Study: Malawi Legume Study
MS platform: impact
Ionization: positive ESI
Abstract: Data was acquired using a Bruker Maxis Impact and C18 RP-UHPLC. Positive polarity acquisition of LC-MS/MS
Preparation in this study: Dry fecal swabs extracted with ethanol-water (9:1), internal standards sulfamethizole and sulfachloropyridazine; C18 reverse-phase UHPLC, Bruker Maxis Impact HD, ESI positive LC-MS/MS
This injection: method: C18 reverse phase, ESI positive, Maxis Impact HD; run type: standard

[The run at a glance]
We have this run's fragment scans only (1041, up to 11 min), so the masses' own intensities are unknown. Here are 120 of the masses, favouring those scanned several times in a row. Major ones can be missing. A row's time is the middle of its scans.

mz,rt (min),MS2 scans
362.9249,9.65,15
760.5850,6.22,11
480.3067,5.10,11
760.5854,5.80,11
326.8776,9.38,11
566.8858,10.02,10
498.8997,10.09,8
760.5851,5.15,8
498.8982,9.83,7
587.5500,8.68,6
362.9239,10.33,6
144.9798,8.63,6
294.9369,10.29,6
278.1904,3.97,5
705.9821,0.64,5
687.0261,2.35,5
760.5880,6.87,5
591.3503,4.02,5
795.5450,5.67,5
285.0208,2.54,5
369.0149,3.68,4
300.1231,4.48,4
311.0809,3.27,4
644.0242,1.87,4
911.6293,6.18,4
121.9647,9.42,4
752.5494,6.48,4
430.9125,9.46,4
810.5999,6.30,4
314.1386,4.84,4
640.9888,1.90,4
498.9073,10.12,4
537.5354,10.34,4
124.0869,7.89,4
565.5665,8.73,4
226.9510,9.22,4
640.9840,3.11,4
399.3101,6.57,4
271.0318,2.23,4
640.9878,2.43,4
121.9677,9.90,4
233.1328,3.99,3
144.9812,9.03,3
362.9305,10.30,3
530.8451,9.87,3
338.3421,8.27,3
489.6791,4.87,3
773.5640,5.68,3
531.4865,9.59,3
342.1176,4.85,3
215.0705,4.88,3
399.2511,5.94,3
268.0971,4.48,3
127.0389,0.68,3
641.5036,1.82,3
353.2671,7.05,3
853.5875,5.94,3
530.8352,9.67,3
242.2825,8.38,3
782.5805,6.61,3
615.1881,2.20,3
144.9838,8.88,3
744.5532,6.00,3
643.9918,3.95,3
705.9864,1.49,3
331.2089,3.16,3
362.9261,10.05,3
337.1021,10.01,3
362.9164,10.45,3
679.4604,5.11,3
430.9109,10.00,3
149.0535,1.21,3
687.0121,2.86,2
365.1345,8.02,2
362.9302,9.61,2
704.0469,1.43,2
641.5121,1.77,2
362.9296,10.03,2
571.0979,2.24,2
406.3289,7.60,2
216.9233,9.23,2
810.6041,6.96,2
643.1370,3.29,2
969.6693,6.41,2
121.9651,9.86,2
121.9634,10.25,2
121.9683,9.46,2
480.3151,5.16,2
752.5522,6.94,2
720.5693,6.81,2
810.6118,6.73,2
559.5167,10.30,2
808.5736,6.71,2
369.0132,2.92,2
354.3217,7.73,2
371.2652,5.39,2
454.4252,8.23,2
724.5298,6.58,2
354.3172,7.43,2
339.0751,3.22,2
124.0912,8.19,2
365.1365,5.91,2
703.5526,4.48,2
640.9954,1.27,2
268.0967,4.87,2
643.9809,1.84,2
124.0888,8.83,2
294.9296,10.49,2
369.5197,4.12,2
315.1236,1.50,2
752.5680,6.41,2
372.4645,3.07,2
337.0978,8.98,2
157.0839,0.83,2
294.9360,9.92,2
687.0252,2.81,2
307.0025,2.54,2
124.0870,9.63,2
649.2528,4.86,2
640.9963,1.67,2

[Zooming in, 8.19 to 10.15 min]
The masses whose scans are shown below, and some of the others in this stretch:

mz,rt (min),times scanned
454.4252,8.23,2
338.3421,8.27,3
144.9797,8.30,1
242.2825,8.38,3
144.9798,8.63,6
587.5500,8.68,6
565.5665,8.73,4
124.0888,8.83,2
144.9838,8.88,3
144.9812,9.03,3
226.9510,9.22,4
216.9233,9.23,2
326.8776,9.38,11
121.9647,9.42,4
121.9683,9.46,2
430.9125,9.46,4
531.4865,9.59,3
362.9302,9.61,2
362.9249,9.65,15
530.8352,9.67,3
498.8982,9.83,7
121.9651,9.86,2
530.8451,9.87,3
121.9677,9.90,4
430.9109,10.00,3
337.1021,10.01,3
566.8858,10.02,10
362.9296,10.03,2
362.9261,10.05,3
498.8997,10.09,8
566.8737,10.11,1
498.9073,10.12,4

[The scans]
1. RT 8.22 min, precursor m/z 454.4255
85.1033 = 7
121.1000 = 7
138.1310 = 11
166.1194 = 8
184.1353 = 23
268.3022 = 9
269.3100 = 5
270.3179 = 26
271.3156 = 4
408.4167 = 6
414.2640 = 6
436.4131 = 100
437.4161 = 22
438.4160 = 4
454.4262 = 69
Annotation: Ion formula C28H56NO3+; adduct and structure open. A better scan would help confirm this. Confidence 0.93.
Peak formulas, by exact mass: m/z 454.4262 C28H56NO3+ (precursor) | m/z 436.4131 C28H54NO2+ (loss of H2O) | m/z 268.3022 C18H38N+ | m/z 121.1000 C9H13+

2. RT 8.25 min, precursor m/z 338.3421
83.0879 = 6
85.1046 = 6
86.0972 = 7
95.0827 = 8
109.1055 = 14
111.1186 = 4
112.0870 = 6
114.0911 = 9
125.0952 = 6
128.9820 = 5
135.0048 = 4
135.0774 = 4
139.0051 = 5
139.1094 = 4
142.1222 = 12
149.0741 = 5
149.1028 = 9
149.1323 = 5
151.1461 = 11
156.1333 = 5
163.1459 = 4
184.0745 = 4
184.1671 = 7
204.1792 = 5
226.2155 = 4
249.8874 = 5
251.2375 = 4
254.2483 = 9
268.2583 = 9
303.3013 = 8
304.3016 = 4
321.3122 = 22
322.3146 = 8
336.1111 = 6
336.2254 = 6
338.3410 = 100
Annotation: Ion formula C22H44NO+; adduct and structure open.

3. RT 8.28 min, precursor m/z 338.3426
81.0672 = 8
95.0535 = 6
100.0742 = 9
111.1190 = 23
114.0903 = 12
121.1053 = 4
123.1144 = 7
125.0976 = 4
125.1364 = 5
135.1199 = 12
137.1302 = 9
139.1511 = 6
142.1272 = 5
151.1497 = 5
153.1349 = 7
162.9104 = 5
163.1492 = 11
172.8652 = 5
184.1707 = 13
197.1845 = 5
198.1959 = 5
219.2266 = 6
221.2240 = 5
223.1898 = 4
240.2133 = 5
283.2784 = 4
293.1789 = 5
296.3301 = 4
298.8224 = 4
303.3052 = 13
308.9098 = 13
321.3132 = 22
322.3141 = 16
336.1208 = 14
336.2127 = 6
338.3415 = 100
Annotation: Ion formula C22H44NO+; adduct and structure open.

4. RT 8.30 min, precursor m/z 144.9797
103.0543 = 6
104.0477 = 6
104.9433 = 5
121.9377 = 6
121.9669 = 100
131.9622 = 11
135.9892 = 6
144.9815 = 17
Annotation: Reads as inorganic or metal-containing ion. A better scan would help confirm this. Confidence 0.54.

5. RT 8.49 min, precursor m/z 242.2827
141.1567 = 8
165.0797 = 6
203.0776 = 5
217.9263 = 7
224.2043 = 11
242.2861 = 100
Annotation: Best ion formula, uncertain: C16H36N+. A better scan would help confirm this.

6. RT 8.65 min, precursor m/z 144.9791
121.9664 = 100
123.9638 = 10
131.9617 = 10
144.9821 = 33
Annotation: Reads as inorganic or metal-containing ion. Confidence 0.80.

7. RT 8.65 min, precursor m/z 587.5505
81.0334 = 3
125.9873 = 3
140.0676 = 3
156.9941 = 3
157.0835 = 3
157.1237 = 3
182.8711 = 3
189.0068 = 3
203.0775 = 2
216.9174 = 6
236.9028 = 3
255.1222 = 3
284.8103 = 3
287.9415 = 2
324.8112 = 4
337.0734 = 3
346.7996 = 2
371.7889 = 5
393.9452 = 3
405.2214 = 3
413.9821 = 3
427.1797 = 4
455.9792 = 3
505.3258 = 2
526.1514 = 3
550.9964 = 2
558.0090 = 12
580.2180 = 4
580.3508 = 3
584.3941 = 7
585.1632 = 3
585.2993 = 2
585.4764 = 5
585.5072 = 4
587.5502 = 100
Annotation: Best ion formula, uncertain: C36H72N2NaO2+. Another ion of the same compound would help confirm this.

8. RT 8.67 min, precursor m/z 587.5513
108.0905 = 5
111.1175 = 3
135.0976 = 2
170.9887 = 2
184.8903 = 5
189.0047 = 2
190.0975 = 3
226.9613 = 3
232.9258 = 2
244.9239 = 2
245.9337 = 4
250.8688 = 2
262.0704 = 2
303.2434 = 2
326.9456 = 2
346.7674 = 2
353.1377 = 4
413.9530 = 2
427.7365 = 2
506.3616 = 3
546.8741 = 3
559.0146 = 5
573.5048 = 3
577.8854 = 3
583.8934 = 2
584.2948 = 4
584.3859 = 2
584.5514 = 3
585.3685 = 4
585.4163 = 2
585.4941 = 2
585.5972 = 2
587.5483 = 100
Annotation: Best ion formula, uncertain: C36H72N2NaO2+. Another ion of the same compound would help confirm this.

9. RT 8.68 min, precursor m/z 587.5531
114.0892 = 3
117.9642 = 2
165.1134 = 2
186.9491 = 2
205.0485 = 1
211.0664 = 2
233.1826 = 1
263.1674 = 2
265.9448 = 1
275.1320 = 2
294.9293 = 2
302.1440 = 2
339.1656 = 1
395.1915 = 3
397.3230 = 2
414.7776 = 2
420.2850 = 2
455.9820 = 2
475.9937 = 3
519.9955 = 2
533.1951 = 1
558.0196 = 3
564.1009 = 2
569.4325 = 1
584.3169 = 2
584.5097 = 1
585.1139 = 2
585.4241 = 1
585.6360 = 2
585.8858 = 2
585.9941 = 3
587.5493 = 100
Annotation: Best ion formula, uncertain: C36H72N2NaO2+. Another ion of the same compound would help confirm this.

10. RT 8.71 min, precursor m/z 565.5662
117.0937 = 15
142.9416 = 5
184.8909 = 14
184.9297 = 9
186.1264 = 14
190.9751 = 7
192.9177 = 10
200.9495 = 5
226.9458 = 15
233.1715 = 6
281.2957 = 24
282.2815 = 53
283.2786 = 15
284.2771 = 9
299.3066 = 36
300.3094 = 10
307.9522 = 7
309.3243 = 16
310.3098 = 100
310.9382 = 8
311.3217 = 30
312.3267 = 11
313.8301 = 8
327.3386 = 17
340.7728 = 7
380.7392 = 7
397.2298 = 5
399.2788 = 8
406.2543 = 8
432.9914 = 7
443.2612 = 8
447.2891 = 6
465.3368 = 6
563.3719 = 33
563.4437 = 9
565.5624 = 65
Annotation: Best ion formula, uncertain: C36H73N2O2+. Confidence 0.63.
Structure candidates for C36H72N2O2 [M+H]+, most likely first: N-[2-(hexadecanoylamino)ethyl]octadecanamide, CCCCCCCCCCCCCCCCCC(=O)NCCNC(=O)CCCCCCCCCCCCCCC, p=29% | N-[4-(hexadecanoylamino)butyl]hexadecanamide, CCCCCCCCCCCCCCCC(=O)NCCCCNC(=O)CCCCCCCCCCCCCCC, p=9% | other, p=62%
Peak formulas, by exact mass: m/z 565.5624 C36H73N2O2+ (precursor) | m/z 327.3386 C20H43N2O+ | m/z 310.3098 C20H40NO+ | m/z 309.3243 C20H41N2+ | m/z 299.3066 C18H39N2O+ | m/z 282.2815 C18H36NO+ | m/z 281.2957 C18H37N2+

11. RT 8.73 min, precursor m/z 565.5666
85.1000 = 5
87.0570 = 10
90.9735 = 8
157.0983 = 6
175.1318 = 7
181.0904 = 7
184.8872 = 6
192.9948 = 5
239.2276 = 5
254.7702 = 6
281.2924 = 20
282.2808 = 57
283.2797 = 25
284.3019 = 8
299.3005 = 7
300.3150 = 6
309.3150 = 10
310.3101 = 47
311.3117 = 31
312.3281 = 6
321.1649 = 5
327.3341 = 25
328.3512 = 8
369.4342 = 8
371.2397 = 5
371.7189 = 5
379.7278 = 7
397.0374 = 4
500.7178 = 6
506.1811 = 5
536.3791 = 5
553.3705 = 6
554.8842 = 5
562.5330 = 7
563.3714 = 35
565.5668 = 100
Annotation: Best ion formula, uncertain: C36H73N2O2+.

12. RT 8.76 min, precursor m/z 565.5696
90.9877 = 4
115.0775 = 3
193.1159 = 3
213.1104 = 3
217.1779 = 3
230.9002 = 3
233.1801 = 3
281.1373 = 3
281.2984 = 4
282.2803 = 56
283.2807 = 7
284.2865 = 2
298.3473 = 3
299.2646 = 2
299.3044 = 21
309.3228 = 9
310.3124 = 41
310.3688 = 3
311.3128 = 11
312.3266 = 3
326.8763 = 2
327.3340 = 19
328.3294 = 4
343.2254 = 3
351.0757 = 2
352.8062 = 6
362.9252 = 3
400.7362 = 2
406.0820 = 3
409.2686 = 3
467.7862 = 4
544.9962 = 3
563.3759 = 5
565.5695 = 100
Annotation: [M+H]+ of C36H72N2O2; probably N-[2-(hexadecanoylamino)ethyl]octadecanamide, CCCCCCCCCCCCCCCCCC(=O)NCCNC(=O)CCCCCCCCCCCCCCC or a near isomer. Confidence 0.74. Likely class: Fatty Acyls. A better scan would help confirm this.
Peak formulas, by exact mass: m/z 565.5695 C36H73N2O2+ (precursor) | m/z 312.3266 C20H42NO+ | m/z 310.3124 C20H40NO+ | m/z 299.3044 C18H39N2O+ | m/z 298.3473 C20H44N+ | m/z 282.2803 C18H36NO+

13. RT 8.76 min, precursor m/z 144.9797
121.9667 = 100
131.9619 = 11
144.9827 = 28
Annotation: Reads as inorganic or metal-containing ion. Confidence 0.80.

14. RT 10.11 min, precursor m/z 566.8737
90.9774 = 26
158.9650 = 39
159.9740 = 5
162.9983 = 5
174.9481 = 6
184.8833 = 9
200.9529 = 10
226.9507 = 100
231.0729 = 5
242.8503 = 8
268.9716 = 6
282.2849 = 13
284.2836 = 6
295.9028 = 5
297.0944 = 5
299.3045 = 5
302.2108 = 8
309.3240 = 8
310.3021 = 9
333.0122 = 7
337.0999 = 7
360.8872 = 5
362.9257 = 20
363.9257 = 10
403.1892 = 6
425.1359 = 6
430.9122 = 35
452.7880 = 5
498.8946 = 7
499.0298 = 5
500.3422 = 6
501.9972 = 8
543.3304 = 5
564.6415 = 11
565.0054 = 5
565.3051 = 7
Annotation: Reads as inorganic or metal-containing ion. A better scan would help confirm this. Confidence 0.65.

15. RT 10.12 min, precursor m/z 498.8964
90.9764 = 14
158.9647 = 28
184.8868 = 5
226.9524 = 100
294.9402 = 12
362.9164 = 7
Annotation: Reads as inorganic or metal-containing ion. Confidence 0.80.

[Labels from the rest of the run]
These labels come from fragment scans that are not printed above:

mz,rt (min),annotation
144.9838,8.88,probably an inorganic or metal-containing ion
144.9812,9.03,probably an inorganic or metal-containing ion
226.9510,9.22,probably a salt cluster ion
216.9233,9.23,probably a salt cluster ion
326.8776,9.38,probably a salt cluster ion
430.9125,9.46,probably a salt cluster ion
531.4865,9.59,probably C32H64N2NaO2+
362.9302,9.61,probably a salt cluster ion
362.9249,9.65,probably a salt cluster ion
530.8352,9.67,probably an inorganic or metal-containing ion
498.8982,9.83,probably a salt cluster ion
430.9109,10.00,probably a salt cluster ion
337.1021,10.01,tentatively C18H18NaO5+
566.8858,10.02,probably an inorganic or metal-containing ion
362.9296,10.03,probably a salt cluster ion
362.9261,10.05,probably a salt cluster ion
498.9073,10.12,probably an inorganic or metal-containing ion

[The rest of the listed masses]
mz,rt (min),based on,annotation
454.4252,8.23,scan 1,probably C28H56NO3+
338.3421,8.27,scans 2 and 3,probably C22H44NO+
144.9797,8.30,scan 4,probably an inorganic or metal-containing ion
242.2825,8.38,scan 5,tentatively C16H36N+
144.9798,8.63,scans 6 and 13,probably an inorganic or metal-containing ion
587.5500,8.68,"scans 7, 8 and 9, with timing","probably [M+Na]+ of the molecule that gives 565.5665 (likely N-[2-(hexadecanoylamino)ethyl]octadecanamide or an isomer), usually a lab contaminant"
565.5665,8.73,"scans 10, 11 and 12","likely N-[2-(hexadecanoylamino)ethyl]octadecanamide or an isomer, C36H72N2O2 [M+H]+, usually a lab contaminant"
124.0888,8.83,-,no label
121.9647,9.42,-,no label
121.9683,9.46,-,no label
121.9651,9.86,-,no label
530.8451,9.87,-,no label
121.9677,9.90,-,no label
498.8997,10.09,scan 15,probably an inorganic or metal-containing ion
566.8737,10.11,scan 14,probably an inorganic or metal-containing ion

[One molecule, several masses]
- At 8.73 min, 2 masses probably come from one molecule, likely N-[2-(hexadecanoylamino)ethyl]octadecanamide or an isomer (C36H72N2O2), usually a lab contaminant: 565.5665 [M+H]+ and 587.5500 [M+Na]+.